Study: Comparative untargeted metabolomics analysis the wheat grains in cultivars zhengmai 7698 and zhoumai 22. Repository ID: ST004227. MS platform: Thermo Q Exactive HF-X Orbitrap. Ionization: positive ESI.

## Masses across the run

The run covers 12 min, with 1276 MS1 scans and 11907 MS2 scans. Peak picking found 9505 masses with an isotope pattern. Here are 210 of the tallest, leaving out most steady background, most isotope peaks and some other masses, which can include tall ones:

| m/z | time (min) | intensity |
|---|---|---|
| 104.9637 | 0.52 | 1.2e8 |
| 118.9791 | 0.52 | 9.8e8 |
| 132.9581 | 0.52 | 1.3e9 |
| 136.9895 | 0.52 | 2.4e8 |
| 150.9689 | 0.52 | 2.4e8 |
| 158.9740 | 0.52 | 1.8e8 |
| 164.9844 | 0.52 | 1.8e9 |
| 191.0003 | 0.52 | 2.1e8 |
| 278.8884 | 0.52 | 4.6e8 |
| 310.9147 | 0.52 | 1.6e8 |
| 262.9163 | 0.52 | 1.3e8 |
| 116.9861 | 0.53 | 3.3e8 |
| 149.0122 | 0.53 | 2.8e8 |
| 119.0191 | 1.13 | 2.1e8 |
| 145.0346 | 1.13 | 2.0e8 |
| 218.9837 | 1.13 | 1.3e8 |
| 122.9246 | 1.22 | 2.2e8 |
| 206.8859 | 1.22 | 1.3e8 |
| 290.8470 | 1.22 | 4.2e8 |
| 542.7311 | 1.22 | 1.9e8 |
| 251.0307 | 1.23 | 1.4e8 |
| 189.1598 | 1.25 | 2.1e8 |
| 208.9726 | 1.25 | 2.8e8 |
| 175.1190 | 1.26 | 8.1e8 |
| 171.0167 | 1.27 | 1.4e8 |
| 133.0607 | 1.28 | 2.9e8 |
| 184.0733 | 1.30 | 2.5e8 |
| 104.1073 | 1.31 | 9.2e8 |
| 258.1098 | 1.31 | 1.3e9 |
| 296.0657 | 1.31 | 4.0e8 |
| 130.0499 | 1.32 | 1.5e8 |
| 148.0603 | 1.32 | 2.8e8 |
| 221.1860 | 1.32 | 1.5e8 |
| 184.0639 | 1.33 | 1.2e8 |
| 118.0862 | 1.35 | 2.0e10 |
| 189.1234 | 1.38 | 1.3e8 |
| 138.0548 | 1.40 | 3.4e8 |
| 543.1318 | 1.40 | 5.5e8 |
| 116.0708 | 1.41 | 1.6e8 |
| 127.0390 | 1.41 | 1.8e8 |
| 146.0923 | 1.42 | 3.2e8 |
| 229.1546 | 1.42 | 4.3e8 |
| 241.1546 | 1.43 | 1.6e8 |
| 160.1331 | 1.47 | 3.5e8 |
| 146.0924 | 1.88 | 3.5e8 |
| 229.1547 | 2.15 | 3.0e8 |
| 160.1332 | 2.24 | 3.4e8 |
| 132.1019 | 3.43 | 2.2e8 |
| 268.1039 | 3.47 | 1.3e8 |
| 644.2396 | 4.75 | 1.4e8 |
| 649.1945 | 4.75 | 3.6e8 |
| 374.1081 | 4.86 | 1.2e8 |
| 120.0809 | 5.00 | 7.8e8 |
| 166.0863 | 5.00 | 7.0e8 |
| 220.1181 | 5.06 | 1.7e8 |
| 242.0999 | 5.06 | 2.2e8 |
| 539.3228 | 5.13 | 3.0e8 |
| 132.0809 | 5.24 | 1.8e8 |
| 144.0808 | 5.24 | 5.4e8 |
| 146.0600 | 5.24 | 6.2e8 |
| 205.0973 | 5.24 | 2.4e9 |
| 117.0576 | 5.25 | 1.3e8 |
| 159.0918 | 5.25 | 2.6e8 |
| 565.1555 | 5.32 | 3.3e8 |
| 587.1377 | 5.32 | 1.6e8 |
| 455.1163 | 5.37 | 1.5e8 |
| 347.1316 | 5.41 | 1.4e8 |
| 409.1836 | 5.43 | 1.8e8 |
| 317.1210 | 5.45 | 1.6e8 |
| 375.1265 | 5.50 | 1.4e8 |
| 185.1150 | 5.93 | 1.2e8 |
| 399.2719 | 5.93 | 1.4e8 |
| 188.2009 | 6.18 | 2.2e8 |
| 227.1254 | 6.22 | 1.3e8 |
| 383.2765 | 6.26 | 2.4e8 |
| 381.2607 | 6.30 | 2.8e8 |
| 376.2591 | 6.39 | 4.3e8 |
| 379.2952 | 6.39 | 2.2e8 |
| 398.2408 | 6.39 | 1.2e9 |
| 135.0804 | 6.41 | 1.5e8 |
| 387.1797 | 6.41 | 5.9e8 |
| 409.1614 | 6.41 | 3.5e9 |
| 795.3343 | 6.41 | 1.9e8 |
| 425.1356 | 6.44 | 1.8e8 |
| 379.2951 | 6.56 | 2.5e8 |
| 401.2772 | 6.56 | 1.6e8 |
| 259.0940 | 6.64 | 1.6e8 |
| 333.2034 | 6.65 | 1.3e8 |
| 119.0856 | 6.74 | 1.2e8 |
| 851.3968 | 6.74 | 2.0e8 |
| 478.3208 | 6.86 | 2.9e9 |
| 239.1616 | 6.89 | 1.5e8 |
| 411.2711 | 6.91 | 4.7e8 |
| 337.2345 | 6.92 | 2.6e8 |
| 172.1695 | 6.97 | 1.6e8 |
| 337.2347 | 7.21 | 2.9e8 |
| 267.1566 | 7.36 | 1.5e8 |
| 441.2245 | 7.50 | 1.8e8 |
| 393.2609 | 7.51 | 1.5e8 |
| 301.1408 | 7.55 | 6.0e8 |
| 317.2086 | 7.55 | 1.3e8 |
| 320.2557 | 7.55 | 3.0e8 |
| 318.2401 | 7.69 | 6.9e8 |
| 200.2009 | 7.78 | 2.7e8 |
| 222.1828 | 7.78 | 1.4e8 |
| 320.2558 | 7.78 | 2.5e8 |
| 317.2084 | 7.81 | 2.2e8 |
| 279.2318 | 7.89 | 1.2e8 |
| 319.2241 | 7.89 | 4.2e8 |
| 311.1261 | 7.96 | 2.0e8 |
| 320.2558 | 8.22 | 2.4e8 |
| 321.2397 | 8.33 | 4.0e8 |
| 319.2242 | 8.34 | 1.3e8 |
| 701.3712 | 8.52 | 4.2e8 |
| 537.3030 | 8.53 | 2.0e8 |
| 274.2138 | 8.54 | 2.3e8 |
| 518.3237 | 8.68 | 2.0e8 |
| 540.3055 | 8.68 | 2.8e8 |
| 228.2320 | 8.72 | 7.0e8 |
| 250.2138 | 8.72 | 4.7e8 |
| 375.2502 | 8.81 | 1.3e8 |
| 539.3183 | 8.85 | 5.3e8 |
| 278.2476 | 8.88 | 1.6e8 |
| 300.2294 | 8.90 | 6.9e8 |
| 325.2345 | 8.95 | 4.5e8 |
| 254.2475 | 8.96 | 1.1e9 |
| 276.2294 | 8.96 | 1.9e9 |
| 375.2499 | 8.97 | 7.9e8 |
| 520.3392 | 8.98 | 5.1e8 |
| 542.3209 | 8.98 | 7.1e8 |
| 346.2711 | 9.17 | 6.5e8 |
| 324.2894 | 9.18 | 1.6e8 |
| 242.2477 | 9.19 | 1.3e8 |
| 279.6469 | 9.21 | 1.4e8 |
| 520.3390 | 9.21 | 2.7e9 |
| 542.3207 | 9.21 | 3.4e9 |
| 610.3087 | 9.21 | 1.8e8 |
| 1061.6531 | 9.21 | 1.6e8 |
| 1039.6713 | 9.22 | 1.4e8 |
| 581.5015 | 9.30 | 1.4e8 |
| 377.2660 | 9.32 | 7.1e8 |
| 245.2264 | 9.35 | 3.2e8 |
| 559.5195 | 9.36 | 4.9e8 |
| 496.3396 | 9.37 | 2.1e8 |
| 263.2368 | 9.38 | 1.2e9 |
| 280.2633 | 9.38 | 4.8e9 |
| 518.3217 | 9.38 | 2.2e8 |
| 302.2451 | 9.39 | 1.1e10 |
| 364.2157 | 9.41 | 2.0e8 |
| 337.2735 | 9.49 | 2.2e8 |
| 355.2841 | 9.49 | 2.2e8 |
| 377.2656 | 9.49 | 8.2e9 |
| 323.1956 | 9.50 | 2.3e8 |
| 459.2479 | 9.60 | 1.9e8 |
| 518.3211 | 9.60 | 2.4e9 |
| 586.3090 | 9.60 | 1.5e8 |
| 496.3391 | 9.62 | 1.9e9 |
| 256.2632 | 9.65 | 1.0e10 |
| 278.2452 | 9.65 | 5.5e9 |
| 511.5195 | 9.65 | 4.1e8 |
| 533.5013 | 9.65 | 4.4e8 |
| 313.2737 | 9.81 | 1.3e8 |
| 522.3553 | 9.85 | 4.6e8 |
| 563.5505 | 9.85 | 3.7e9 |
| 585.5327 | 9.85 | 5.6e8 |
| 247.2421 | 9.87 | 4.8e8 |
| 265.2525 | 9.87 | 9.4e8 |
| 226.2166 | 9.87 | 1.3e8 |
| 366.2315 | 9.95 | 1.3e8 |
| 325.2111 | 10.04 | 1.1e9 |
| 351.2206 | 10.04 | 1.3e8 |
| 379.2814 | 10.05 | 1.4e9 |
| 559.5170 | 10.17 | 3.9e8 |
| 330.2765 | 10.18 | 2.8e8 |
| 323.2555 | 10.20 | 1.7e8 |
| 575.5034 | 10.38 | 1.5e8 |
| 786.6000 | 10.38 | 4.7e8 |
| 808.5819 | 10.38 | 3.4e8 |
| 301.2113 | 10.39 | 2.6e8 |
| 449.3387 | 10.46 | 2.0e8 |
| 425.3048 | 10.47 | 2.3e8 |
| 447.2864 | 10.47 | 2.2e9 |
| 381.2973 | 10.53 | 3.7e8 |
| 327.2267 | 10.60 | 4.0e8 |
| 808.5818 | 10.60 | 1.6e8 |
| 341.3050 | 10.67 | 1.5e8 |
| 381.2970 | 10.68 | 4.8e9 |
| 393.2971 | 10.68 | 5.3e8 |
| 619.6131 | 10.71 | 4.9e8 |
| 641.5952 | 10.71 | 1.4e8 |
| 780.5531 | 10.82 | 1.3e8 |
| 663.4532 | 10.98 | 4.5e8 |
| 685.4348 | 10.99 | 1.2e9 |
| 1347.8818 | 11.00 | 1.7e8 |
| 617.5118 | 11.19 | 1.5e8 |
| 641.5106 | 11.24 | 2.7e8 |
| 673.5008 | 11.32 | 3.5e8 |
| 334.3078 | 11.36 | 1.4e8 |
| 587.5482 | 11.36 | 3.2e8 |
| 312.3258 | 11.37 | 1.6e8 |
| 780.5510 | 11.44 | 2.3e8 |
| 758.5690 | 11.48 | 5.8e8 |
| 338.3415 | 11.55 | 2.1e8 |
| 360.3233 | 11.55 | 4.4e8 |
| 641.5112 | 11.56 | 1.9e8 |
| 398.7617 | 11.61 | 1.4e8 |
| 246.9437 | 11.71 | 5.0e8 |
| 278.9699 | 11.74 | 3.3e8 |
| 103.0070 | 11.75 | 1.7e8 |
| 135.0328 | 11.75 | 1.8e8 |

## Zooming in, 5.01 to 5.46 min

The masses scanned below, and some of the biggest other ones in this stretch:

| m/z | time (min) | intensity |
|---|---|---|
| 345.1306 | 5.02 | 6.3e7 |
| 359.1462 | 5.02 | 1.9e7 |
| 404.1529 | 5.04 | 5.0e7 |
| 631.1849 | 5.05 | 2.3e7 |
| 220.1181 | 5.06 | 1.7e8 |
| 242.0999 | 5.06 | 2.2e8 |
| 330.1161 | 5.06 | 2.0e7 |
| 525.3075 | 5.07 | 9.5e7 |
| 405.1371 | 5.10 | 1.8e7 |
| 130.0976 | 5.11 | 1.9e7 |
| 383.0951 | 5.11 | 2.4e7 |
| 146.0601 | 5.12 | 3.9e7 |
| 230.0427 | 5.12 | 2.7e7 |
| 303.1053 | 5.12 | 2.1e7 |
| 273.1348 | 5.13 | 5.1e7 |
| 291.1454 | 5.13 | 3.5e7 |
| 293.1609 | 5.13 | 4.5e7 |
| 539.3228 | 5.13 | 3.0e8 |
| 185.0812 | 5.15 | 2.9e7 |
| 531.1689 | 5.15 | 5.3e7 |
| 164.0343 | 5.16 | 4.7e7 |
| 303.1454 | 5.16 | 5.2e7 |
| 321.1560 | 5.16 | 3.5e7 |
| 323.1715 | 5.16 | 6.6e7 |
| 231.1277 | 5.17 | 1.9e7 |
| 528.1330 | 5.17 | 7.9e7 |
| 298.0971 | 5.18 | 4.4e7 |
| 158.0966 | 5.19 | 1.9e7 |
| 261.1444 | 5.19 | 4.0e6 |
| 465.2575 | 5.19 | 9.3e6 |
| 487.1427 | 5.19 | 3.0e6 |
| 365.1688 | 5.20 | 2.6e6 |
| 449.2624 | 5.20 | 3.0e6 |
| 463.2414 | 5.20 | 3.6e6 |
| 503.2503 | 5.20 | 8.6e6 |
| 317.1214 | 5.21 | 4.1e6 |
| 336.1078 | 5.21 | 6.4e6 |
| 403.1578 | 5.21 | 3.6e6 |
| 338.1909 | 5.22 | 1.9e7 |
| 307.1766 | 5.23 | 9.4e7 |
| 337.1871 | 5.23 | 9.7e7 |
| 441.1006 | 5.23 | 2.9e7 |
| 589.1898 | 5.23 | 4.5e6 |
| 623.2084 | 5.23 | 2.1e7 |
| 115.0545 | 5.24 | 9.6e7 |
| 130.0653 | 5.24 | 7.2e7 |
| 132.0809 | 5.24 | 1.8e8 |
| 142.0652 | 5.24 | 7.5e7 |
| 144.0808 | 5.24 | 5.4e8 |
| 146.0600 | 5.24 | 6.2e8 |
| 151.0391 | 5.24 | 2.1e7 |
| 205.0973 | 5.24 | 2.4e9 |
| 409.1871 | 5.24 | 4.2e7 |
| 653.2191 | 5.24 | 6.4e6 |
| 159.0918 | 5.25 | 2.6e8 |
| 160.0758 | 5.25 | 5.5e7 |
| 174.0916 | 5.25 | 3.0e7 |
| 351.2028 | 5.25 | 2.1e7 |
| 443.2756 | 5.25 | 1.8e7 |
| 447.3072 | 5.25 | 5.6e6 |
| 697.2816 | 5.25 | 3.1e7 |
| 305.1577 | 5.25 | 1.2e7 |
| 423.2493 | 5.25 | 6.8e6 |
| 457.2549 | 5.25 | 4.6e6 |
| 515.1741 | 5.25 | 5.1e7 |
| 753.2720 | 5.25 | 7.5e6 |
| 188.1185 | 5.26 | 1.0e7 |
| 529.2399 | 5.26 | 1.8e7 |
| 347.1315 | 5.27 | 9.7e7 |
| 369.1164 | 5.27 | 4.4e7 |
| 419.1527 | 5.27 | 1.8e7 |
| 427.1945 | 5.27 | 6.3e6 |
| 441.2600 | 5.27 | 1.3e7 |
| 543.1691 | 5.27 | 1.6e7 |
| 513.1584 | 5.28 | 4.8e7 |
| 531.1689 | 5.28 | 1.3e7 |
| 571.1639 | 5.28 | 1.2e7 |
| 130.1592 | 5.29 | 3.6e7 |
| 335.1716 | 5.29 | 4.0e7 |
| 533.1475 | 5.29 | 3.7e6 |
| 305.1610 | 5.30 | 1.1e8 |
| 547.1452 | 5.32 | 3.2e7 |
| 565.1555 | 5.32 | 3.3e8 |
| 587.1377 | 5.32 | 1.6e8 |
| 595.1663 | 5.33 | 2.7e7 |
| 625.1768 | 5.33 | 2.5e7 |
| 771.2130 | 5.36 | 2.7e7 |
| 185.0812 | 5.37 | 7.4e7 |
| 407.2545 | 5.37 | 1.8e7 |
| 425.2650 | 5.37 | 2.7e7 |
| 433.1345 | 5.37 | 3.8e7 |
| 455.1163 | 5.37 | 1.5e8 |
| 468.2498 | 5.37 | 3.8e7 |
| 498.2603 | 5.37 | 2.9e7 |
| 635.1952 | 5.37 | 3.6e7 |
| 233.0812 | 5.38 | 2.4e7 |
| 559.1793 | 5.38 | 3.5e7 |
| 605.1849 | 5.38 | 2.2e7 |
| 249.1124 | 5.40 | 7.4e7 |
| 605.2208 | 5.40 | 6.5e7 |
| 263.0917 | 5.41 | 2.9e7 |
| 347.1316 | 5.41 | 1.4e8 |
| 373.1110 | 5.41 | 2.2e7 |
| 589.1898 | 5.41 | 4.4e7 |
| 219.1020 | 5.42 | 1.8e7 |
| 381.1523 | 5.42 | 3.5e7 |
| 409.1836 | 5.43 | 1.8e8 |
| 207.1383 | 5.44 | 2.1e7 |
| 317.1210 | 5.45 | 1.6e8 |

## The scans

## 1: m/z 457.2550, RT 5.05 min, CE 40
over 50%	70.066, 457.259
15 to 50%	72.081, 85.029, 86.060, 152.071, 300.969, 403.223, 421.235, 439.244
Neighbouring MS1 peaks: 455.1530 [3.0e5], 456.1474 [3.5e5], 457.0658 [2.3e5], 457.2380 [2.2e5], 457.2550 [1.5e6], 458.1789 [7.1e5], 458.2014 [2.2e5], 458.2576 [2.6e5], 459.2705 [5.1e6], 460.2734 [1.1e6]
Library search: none. Tentative formulas, best first: C22H37N2O8+ 0.75. If right, neutral C22H36N2O8, [M+H]+. Assuming C22H37N2O8+: fragment formulas: 439.244 C22H35N2O7+, 421.235 C22H33N2O6+, 403.223 C22H31N2O5+, 152.071 C8H10NO2+, 86.060 C4H8NO+, 85.029 C4H5O2+, 72.081 C4H10N+, 70.066 C4H8N+. Mass differences fit 2 H2O to 421.235, 3 H2O to 403.223.

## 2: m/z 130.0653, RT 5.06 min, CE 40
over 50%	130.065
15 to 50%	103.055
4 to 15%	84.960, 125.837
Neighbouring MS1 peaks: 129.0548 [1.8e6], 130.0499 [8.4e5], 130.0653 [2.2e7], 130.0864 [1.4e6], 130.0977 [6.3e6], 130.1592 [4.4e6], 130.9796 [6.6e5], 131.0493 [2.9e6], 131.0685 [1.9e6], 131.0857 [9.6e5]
The ion is C9H8N+. May be an in-source fragment.
Peak formulas, by exact mass:
130.065 precursor
103.055 C8H7+

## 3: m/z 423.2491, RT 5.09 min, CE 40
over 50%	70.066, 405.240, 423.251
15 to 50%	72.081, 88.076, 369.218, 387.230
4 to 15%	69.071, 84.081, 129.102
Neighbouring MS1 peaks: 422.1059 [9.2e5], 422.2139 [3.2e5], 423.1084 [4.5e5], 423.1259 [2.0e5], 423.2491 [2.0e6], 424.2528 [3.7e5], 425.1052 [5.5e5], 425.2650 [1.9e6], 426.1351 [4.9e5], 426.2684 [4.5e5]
Ion formula probably C22H35N2O6+.
Peak formulas, by exact mass:
423.251 precursor
405.240 C22H33N2O5+
387.230 C22H31N2O4+
369.218 C22H29N2O3+
129.102 C6H13N2O+
88.076 C4H10NO+
84.081 C5H10N+
72.081 C4H10N+
70.066 C4H8N+
69.071 C5H9+

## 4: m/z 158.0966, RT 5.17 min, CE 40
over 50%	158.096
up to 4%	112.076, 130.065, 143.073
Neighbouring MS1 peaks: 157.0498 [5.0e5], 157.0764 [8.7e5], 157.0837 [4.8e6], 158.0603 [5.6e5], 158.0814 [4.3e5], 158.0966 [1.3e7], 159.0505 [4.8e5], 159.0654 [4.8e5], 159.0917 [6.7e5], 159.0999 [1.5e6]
The ion is C11H12N+.
Peak formulas, by exact mass:
158.096 precursor
143.073 C10H9N+•
130.065 C9H8N+

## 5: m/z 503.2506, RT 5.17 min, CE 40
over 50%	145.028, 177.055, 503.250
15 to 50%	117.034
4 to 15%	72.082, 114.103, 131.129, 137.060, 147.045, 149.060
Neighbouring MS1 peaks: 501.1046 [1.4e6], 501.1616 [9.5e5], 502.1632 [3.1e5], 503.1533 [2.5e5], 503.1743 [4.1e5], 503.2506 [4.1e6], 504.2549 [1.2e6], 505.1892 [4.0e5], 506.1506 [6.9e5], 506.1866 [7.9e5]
The ion is C25H35N4O7+.
Peak formulas, by exact mass:
503.250 precursor
177.055 C10H9O3+
149.060 C9H9O2+
147.045 C9H7O2+
145.028 C9H5O2+
137.060 C8H9O2+
131.129 C5H15N4+
117.034 C8H5O+
114.103 C5H12N3+
72.082 C4H10N+

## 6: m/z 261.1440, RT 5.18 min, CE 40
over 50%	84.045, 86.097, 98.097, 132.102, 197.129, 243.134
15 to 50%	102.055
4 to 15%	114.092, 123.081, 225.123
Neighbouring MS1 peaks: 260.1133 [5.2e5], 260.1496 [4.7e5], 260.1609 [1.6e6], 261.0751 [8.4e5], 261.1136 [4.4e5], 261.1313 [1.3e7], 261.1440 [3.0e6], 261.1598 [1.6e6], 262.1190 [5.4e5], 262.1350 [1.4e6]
C11H21N2O5+; most likely C11H20N2O5 as [M+H]+. No structure assigned.
Peak formulas, by exact mass:
243.134 C11H19N2O4+
225.123 C11H17N2O3+
197.129 C10H17N2O2+
132.102 C6H14NO2+
123.081 C8H11O+
114.092 C6H12NO+
102.055 C4H8NO2+
98.097 C6H12N+
86.097 C5H12N+
84.045 C4H6NO+
Structure candidates for C11H20N2O5 [M+H]+, most likely first:
glutamylisoleucine, CCC(C)C(NC(=O)C(N)CCC(=O)O)C(=O)O 0.43
Glu-Leu, CC(C)CC(NC(=O)C(N)CCC(=O)O)C(=O)O 0.03
gamma-Glu-Ile, CCC(C)C(NC(=O)CCC(N)C(=O)O)C(=O)O 0.03
not listed 0.51

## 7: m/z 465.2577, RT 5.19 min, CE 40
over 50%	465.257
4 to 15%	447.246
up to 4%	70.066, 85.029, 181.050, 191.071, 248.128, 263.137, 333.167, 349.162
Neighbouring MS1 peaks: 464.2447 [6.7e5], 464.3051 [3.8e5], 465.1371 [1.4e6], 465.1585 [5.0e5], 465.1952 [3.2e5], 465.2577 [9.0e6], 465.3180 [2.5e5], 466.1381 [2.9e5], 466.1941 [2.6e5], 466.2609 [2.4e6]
C22H38N2NaO7+ fits the precursor's mass; [M+Na]+ of C22H38N2O7. Structure not assigned.
Peak formulas, by exact mass:
465.257 precursor
447.246 C22H36N2NaO6+
349.162 C17H26NaO6+
263.137 C12H20N2NaO3+
248.128 C14H18NO3+
191.071 C11H11O3+
181.050 C9H9O4+
85.029 C4H5O2+
70.066 C4H8N+

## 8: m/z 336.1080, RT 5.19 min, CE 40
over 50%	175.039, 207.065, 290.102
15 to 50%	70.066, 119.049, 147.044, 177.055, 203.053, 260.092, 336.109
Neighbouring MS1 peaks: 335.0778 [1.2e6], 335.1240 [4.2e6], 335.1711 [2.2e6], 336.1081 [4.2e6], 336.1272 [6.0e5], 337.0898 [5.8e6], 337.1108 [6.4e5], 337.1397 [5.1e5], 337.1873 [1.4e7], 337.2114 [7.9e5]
The ion is C16H18NO7+.
Peak formulas, by exact mass:
336.109 precursor
290.102 C15H16NO5+
260.092 C14H14NO4+
207.065 C11H11O4+
177.055 C10H9O3+
175.039 C10H7O3+
147.044 C9H7O2+
119.049 C8H7O+
70.066 C4H8N+

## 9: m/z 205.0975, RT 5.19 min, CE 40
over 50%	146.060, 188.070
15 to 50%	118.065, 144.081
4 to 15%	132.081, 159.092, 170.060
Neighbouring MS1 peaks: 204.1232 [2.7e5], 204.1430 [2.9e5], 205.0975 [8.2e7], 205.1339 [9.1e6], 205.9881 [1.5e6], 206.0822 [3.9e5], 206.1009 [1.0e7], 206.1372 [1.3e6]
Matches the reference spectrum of Tryptophan. Formula C11H12N2O2, ion [M+H]+, structure OC(=O)C(N)Cc1c[nH]c2ccccc12. Ambiguous: O=C(O)CNCc1c[nH]c2ccccc12 fits too.
Peak formulas, by exact mass:
188.070 C11H10NO2+
170.060 C11H8NO+
159.092 C10H11N2+
146.060 C9H8NO+
144.081 C10H10N+
132.081 C9H10N+
118.065 C8H8N+

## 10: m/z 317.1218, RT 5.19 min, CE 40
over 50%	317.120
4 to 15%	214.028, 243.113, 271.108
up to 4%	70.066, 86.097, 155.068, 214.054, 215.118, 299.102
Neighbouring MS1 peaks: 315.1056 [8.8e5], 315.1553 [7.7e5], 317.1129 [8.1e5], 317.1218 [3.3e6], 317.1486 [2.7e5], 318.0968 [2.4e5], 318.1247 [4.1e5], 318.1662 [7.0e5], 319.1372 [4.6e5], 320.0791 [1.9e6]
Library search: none. No confident formula. Small ions: 86.097 C5H12N+, 70.066 C4H8N+. Commonly read as 86.097 (leucine or isoleucine immonium), 70.066 (proline immonium), though other structures fit.

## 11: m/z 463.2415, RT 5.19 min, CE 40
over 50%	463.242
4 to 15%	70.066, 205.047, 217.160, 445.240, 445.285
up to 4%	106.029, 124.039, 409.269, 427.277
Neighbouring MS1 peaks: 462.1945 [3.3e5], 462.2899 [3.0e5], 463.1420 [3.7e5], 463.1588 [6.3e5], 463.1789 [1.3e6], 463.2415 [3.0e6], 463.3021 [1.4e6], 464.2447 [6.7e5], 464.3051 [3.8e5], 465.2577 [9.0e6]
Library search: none. No confident formula. Small ions: 70.066 C4H8N+. Commonly read as 70.066 (proline immonium), though other structures fit. The spectrum may be mixed.

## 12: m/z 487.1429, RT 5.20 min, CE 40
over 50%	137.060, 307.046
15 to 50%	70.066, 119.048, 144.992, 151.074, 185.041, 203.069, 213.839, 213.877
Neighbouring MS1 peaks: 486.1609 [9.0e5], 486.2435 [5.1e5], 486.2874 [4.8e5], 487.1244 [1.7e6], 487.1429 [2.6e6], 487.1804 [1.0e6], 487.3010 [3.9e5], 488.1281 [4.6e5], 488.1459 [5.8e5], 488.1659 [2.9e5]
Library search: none. No confident formula. Small ions: 70.066 C4H8N+. Commonly read as 70.066 (proline immonium), though other structures fit. The spectrum may be mixed.

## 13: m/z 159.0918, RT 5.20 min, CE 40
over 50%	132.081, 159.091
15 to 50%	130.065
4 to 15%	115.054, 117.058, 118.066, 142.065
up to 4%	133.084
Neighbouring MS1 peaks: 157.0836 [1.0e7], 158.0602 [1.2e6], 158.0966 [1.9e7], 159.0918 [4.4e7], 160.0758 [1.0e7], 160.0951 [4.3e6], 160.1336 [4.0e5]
The ion is C10H11N2+.
Peak formulas, by exact mass:
159.091 precursor
142.065 C10H8N+
132.081 C9H10N+
130.065 C9H8N+
118.066 C8H8N+
115.054 C9H7+

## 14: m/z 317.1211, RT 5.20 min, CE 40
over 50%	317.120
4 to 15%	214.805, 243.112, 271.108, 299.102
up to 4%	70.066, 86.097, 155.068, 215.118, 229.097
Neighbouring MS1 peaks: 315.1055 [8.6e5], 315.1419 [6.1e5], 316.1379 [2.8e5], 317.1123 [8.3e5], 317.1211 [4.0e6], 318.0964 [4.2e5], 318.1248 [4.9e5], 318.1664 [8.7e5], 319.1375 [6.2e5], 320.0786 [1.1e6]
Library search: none. No confident formula. Mass differences fit C6H10O5 to 155.068. Small ions: 86.097 C5H12N+, 70.066 C4H8N+. Commonly read as 70.066 (proline immonium), though other structures fit.

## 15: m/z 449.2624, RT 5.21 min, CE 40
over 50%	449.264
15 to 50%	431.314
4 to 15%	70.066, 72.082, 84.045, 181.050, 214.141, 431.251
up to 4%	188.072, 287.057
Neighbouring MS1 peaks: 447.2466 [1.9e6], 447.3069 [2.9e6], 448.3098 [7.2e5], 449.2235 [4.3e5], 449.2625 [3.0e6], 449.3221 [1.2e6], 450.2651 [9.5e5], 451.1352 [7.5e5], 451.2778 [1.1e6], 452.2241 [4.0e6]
C22H38N2NaO6+; most likely C22H38N2O6 as [M+Na]+. No structure assigned. Another ion of the same compound would help confirm this.
Peak formulas, by exact mass:
449.264 precursor
431.251 C22H36N2NaO5+
214.141 C9H21NNaO3+
181.050 C9H9O4+
84.045 C4H6NO+
72.082 C4H10N+
70.066 C4H8N+

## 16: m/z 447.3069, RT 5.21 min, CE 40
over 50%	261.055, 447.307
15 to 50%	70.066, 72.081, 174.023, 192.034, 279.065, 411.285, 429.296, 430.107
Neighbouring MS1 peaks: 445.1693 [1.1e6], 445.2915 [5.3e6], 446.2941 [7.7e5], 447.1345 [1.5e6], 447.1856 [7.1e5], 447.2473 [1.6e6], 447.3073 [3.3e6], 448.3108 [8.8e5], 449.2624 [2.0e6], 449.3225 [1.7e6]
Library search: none. No confident formula. Small ions: 72.081 C4H10N+, 70.066 C4H8N+. Commonly read as 70.066 (proline immonium), though other structures fit. The spectrum may be mixed.

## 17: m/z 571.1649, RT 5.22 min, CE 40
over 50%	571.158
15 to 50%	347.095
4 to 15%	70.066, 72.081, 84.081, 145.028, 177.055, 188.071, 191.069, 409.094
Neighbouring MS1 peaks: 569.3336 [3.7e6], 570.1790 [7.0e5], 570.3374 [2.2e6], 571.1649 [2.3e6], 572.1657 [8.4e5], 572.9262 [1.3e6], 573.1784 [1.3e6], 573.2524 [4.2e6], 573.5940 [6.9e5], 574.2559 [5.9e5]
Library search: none. No confident formula. Small ions: 84.081 C5H10N+, 72.081 C4H10N+, 70.066 C4H8N+. Commonly read as 84.081 (lysine or pipecolate immonium), 70.066 (proline immonium), though other structures fit.

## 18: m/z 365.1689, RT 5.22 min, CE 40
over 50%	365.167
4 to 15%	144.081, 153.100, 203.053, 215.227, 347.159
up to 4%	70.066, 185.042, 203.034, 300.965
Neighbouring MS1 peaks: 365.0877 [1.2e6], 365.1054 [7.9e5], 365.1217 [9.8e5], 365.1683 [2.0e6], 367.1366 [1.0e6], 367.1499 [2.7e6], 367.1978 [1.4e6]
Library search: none. No confident formula. Mass differences fit H2O to 347.159. Small ions: 144.081 C10H10N+, 70.066 C4H8N+. Commonly read as 70.066 (proline immonium), though other structures fit. The spectrum may be mixed.

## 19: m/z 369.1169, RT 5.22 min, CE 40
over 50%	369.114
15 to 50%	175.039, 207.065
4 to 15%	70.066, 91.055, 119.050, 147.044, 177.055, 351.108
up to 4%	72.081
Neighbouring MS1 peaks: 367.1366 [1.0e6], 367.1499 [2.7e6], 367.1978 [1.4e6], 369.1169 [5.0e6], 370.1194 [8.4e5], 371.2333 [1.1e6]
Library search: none. Tentative formulas, best first: C11H22N4O8P+ 0.16. Mass differences fit H2O to 351.108, C6H10O5 to 207.065. Small ions: 91.055 C7H7+, 72.081 C4H10N+, 70.066 C4H8N+.

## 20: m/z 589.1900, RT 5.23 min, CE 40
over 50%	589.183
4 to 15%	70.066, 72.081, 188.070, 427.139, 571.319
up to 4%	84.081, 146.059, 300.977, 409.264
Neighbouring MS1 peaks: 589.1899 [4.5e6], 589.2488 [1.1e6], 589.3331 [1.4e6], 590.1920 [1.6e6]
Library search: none. No confident formula. Mass differences fit C6H10O5 to 427.139. Small ions: 84.081 C5H10N+, 72.081 C4H10N+, 70.066 C4H8N+. Commonly read as 84.081 (lysine or pipecolate immonium), 70.066 (proline immonium), though other structures fit.

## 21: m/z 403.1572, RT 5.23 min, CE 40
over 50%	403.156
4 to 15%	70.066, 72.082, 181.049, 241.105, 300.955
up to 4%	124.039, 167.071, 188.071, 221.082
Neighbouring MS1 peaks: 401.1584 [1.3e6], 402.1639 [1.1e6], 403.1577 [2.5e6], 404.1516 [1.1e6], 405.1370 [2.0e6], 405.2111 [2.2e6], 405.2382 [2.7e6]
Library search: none. No confident formula. Mass differences fit C6H10O5 to 241.105. Small ions: 72.082 C4H10N+, 70.066 C4H8N+. Commonly read as 70.066 (proline immonium), though other structures fit.

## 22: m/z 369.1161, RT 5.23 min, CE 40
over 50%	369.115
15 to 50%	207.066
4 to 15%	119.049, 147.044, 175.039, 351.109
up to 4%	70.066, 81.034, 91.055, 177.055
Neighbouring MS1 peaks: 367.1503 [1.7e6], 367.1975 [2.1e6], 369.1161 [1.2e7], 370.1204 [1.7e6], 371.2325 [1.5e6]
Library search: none. No confident formula. Small ions: 91.055 C7H7+, 81.034 C5H5O+, 70.066 C4H8N+.

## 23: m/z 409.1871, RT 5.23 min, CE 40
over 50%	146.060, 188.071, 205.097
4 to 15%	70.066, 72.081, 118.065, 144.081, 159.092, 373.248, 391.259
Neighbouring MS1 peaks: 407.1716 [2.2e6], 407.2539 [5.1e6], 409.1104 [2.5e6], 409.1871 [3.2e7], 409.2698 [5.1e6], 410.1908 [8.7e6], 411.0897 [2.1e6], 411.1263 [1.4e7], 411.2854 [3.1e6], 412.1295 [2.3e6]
Comes out with scan 9, and the two masses fit one molecule, C11H12N2O2, as [M+H]+ there and [2M+H]+ here. So this ion is probably C22H25N4O4+.
Peak formulas, by exact mass:
205.097 C11H13N2O2+
188.071 C11H10NO2+
159.092 C10H11N2+
146.060 C9H8NO+
144.081 C10H10N+
118.065 C8H8N+
72.081 C4H10N+
70.066 C4H8N+

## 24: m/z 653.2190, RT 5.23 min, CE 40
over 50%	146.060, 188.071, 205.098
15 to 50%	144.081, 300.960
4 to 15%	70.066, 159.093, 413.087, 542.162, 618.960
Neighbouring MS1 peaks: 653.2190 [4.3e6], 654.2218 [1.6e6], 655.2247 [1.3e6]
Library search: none. No confident formula. Small ions: 159.093 C10H11N2+, 144.081 C10H10N+, 70.066 C4H8N+.

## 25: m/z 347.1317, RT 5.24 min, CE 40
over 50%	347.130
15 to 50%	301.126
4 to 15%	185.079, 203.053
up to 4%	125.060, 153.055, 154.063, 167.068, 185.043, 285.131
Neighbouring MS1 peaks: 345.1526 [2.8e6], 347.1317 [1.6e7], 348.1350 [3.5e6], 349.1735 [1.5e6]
C13H24NaO9+; most likely C13H24O9 as [M+Na]+. No structure assigned.
Peak formulas, by exact mass:
347.130 precursor
301.126 C12H22NaO7+
285.131 C12H22NaO6+
203.053 C6H12NaO6+
185.079 C7H14NaO4+
185.043 C6H10NaO5+
167.068 C7H12NaO3+
153.055 C8H9O3+
125.060 C7H9O2+

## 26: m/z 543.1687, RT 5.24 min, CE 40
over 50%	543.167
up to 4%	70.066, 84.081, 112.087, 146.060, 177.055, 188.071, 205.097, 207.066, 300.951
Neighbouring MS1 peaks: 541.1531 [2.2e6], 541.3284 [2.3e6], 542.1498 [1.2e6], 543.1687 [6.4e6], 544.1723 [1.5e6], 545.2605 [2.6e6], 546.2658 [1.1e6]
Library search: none. No confident formula. Small ions: 112.087 C5H10N3+, 84.081 C5H10N+, 70.066 C4H8N+. Commonly read as 84.081 (lysine or pipecolate immonium), 70.066 (proline immonium), though other structures fit.

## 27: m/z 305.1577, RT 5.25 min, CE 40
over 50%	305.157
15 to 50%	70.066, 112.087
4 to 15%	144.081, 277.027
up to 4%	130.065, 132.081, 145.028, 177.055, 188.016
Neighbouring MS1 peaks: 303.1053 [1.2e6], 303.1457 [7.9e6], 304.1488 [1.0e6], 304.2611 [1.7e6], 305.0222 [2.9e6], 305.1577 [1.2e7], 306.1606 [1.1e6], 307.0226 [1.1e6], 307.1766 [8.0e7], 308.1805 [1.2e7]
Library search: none. Tentative formulas, best first: C10H21N6O5+ 0.14. Small ions: 132.081 C9H10N+, 112.087 C5H10N3+, 70.066 C4H8N+. Commonly read as 70.066 (proline immonium), though other structures fit.

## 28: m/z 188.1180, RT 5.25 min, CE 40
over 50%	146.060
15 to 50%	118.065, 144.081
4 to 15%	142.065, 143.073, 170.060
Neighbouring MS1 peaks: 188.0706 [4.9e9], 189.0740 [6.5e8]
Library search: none. No confident formula. Small ions: 144.081 C10H10N+, 142.065 C10H8N+, 118.065 C8H8N+. The spectrum may be mixed.

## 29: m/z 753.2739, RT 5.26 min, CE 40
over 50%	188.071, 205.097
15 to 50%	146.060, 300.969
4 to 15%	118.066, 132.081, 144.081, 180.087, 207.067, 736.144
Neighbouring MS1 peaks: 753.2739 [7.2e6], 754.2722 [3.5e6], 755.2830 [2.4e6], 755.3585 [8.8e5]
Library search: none. Tentative formulas, best first: C34H45N2O17+ 0.12. Small ions: 144.081 C10H10N+, 132.081 C9H10N+, 118.066 C8H8N+.

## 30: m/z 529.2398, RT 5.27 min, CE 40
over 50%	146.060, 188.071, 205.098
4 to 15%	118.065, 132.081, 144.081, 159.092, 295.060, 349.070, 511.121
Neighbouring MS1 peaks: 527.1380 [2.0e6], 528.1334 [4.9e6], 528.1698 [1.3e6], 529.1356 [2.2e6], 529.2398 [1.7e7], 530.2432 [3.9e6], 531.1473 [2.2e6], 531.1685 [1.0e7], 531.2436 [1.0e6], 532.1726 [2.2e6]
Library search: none. No confident formula. Small ions: 159.092 C10H11N2+, 144.081 C10H10N+, 118.065 C8H8N+.

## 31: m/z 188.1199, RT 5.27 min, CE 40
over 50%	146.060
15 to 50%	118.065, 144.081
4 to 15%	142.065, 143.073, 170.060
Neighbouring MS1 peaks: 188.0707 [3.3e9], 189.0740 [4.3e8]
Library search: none. No confident formula. Small ions: 144.081 C10H10N+, 142.065 C10H8N+, 118.065 C8H8N+. The spectrum may be mixed.

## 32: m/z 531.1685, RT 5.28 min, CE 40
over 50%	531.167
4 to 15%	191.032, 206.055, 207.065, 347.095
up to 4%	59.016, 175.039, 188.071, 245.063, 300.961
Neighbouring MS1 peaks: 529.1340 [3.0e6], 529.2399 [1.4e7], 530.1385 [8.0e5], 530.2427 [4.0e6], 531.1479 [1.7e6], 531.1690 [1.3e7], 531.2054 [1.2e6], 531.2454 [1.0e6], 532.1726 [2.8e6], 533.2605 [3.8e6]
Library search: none. No confident formula. Mass differences fit C12H20O10 to 207.065.

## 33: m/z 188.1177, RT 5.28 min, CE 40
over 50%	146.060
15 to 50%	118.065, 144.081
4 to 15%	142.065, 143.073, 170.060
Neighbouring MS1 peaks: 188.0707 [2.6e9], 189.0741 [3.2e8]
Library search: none. No confident formula. Small ions: 144.081 C10H10N+, 142.065 C10H8N+, 118.065 C8H8N+. The spectrum may be mixed.

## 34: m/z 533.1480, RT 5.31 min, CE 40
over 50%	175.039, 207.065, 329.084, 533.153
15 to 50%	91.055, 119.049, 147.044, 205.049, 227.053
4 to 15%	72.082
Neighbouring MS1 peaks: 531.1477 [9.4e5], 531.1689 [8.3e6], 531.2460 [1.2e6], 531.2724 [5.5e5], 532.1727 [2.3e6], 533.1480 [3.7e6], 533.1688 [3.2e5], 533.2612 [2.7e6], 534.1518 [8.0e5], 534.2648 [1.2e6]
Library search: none. No confident formula. Small ions: 91.055 C7H7+, 72.082 C4H10N+. Commonly read as 91.055 (benzyl or tropylium), though other structures fit.

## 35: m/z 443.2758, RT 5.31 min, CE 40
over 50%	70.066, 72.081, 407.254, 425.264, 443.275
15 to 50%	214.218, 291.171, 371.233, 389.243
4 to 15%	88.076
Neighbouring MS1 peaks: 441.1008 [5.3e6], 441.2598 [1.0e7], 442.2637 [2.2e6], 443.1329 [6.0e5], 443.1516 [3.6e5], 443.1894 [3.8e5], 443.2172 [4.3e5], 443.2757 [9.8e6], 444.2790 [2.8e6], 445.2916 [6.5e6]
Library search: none. Tentative formulas, best first: C22H39N2O7+ 0.71. If right, neutral C22H38N2O7, [M+H]+. Assuming C22H39N2O7+: assigned ions: 425.264 C22H37N2O6+, 407.254 C22H35N2O5+, 389.243 C22H33N2O4+, 371.233 C22H31N2O3+, 214.218 C13H28NO+, 88.076 C4H10NO+, 72.081 C4H10N+, 70.066 C4H8N+.

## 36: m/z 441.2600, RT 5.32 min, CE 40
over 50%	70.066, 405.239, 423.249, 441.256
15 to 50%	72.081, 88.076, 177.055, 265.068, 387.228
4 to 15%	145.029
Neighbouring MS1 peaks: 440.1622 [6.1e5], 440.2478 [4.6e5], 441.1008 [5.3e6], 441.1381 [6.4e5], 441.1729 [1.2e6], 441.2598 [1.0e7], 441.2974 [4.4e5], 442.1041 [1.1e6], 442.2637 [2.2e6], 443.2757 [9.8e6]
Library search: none. Tentative formulas, best first: C22H37N2O7+ 0.90. If right, neutral C22H36N2O7, [M+H]+. Assuming C22H37N2O7+: peaks explained: 423.249 C22H35N2O6+, 405.239 C22H33N2O5+, 387.228 C22H31N2O4+, 177.055 C10H9O3+, 145.029 C9H5O2+, 88.076 C4H10NO+, 72.081 C4H10N+, 70.066 C4H8N+. Mass differences fit 2 H2O to 405.239.

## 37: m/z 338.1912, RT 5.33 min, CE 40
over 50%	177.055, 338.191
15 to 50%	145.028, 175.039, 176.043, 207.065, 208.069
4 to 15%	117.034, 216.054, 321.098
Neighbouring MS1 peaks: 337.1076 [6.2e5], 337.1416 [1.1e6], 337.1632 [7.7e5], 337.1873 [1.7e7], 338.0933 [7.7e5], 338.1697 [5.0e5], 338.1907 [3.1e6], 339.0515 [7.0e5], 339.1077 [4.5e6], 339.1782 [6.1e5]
Tentatively Sinapoylagmatine, COc1cc(C=CC(=O)NCCCCN=C(N)N)cc(OC)c1O (C16H24N4O4, [M+H]+). What was isolated is the M+1 isotope of that ion.

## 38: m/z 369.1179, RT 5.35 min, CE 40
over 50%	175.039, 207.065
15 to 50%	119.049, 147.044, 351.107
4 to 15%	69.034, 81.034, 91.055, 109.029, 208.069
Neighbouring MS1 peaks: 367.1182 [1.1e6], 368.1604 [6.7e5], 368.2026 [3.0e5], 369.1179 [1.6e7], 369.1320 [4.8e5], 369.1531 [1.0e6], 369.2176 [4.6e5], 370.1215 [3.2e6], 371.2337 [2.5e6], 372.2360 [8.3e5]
The ion is C17H21O9+. Class: Cinnamic acids and derivatives.
Peak formulas, by exact mass:
351.107 C17H19O8+
207.065 C11H11O4+
175.039 C10H7O3+
147.044 C9H7O2+
119.049 C8H7O+
109.029 C6H5O2+
91.055 C7H7+
81.034 C5H5O+
69.034 C4H5O+

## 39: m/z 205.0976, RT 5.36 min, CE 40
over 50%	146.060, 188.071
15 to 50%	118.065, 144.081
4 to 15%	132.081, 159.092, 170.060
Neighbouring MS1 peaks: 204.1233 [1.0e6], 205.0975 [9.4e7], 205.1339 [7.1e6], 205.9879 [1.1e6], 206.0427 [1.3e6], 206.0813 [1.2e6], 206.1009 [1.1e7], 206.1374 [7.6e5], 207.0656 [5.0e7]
C11H12N2O2, seen as [M+H]+. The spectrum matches Tryptophan, NC(Cc1c[nH]c2ccccc12)C(=O)O (MSI level 2). Could also be O=C(O)CNCc1c[nH]c2ccccc12.
Peak formulas, by exact mass:
188.071 C11H10NO2+
170.060 C11H8NO+
159.092 C10H11N2+
146.060 C9H8NO+
144.081 C10H10N+
132.081 C9H10N+
118.065 C8H8N+

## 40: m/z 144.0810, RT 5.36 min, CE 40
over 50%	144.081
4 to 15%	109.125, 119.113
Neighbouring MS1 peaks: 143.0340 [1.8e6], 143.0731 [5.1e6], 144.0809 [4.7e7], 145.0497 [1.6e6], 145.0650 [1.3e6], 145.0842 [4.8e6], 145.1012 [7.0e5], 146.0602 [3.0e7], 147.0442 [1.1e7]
Comes out with scan 9, which has this ion among its fragments, so it may be a piece formed before the scan. Without that clue: Ion formula probably C10H10N+. May be an in-source fragment.

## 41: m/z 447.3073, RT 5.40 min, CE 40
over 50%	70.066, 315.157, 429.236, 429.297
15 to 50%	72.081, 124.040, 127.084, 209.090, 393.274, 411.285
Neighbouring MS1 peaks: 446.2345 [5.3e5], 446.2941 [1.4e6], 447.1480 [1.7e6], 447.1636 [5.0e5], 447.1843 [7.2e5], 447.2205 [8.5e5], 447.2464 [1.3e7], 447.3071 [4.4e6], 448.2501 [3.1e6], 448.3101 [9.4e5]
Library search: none. No confident formula. Mass differences fit H2O to 429.297. Small ions: 124.040 C6H6NO2+, 72.081 C4H10N+, 70.066 C4H8N+. Commonly read as 70.066 (proline immonium), though other structures fit. The spectrum may be mixed.

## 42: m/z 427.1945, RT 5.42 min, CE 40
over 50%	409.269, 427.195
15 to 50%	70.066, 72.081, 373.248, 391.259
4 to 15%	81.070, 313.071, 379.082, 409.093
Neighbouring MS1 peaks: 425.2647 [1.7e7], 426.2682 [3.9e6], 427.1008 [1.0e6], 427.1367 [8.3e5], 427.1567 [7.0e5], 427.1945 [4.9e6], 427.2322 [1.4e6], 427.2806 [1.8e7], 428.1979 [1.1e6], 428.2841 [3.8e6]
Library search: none. No confident formula. Small ions: 81.070 C6H9+, 72.081 C4H10N+, 70.066 C4H8N+. Commonly read as 70.066 (proline immonium), though other structures fit. The spectrum may be mixed.

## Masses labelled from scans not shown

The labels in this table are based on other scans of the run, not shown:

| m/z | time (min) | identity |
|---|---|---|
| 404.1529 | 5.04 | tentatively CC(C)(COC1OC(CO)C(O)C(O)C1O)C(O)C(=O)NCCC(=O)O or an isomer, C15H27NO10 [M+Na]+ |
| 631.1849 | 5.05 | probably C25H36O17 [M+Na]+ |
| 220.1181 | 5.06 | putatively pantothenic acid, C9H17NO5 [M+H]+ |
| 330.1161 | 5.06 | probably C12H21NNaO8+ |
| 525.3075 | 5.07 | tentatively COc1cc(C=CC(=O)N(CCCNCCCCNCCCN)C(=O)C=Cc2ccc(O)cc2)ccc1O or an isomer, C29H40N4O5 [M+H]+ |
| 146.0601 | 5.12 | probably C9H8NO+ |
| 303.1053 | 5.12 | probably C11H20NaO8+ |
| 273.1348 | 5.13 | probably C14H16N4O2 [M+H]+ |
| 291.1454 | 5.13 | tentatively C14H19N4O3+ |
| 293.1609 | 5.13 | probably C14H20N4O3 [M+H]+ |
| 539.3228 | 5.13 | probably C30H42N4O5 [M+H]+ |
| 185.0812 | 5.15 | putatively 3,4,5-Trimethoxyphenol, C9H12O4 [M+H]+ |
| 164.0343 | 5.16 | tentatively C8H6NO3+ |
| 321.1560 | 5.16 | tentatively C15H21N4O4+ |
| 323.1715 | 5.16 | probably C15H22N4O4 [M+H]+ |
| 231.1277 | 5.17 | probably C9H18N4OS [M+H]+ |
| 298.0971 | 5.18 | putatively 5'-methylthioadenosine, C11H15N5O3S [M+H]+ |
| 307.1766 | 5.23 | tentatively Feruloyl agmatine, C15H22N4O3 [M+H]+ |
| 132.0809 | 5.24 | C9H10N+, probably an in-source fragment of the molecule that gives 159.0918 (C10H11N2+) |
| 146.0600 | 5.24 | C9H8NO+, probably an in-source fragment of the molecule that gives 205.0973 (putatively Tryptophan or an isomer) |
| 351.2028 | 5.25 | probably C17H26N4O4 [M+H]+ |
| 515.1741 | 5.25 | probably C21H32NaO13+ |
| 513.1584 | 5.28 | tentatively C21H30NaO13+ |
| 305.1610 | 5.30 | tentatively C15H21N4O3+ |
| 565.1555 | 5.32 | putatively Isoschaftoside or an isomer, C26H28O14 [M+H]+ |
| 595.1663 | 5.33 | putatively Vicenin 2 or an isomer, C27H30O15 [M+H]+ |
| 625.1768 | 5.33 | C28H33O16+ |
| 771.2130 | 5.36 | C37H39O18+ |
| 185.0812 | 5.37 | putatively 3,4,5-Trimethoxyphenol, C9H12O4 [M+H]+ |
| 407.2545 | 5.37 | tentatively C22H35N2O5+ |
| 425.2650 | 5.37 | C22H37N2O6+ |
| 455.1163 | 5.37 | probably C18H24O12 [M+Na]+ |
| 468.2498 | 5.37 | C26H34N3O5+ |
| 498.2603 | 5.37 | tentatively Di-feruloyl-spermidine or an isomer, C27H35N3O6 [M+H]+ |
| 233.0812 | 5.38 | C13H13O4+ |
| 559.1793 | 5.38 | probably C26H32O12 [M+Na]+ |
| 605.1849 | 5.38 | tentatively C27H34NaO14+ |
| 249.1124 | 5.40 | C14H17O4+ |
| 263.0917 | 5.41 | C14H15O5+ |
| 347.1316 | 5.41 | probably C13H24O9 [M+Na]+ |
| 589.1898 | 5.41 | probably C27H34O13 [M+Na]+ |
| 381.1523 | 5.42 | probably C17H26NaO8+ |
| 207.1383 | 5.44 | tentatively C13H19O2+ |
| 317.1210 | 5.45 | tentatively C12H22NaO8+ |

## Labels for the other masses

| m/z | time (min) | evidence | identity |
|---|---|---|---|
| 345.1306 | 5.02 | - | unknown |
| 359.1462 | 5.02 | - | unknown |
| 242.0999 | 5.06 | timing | probably [M+Na]+ of the molecule that gives 220.1181 (putatively pantothenic acid) |
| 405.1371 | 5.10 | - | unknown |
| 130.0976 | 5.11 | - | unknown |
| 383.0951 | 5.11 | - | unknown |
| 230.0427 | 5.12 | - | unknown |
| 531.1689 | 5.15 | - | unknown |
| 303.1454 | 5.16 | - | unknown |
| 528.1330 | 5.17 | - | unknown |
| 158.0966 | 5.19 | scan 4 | C11H12N+ |
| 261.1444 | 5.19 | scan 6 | probably C11H20N2O5 [M+H]+ |
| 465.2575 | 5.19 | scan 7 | probably C22H38N2O7 [M+Na]+ |
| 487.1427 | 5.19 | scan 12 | unknown |
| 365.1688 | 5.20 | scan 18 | unknown |
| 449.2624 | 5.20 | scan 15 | probably C22H38N2O6 [M+Na]+ |
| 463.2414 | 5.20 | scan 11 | unknown |
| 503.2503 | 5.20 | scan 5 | C25H35N4O7+ |
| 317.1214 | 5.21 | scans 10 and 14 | unknown |
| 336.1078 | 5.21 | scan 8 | C16H18NO7+ |
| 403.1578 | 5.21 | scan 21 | unknown |
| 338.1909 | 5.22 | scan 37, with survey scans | probably an isotope peak of 337.1871 |
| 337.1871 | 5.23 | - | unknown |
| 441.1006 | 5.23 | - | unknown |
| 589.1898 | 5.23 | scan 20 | unknown |
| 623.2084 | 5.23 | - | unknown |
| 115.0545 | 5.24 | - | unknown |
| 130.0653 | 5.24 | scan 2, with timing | C9H8N+, probably an in-source fragment of the molecule that gives 159.0918 (C10H11N2+) |
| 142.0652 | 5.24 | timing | probably an in-source fragment of the molecule that gives 159.0918 (C10H11N2+) |
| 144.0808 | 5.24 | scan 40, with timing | C10H10N+, probably an in-source fragment of the molecule that gives 205.0973 (putatively Tryptophan or an isomer) |
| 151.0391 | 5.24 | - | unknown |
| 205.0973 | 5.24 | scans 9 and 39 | putatively Tryptophan or an isomer, C11H12N2O2 [M+H]+ |
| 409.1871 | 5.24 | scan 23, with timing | probably [2M+H]+ of the molecule that gives 205.0973 (putatively Tryptophan or an isomer) |
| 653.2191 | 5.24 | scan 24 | unknown |
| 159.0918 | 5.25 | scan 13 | C10H11N2+ |
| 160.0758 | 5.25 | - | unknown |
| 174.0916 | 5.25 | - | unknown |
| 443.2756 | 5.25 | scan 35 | unknown |
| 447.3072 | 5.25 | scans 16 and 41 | unknown |
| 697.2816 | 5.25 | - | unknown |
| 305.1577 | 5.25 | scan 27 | unknown |
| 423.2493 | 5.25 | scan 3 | tentatively C22H35N2O6+ |
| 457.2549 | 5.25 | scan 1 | unknown |
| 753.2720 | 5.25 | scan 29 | unknown |
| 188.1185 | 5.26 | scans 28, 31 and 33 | unknown |
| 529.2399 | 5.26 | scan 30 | unknown |
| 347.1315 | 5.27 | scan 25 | probably C13H24O9 [M+Na]+ |
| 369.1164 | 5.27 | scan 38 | C17H21O9+ |
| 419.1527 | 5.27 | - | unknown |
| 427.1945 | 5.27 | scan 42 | unknown |
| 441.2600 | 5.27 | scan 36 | unknown |
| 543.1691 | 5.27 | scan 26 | unknown |
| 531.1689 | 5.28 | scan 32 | unknown |
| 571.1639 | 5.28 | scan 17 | unknown |
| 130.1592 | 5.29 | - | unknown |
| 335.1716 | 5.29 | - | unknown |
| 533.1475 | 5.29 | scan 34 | unknown |
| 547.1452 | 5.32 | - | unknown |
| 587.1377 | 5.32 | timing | probably [M+Na]+ of the molecule that gives 565.1555 (putatively Isoschaftoside or an isomer) |
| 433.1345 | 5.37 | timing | probably [M+H]+ of the molecule that gives 455.1163 (C18H24O12) |
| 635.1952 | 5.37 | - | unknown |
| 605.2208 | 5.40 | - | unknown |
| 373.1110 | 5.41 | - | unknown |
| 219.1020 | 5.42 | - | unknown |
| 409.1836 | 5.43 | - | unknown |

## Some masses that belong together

- At 5.06 min, 2 masses probably come from one molecule, putatively pantothenic acid (C9H17NO5): 220.1181 [M+H]+ and 242.0999 [M+Na]+.
- At 5.24 min, 4 masses probably come from one molecule, putatively Tryptophan or an isomer (C11H12N2O2): 205.0973 [M+H]+, 409.1871 [2M+H]+, 144.0808 fragment and 146.0600 fragment.
- At 5.32 min, 2 masses probably come from one molecule, putatively Isoschaftoside or an isomer (C26H28O14): 565.1555 [M+H]+ and 587.1377 [M+Na]+.
- At 5.37 min, 2 masses probably come from one molecule, C18H24O12: 455.1163 [M+Na]+ and 433.1345 [M+H]+.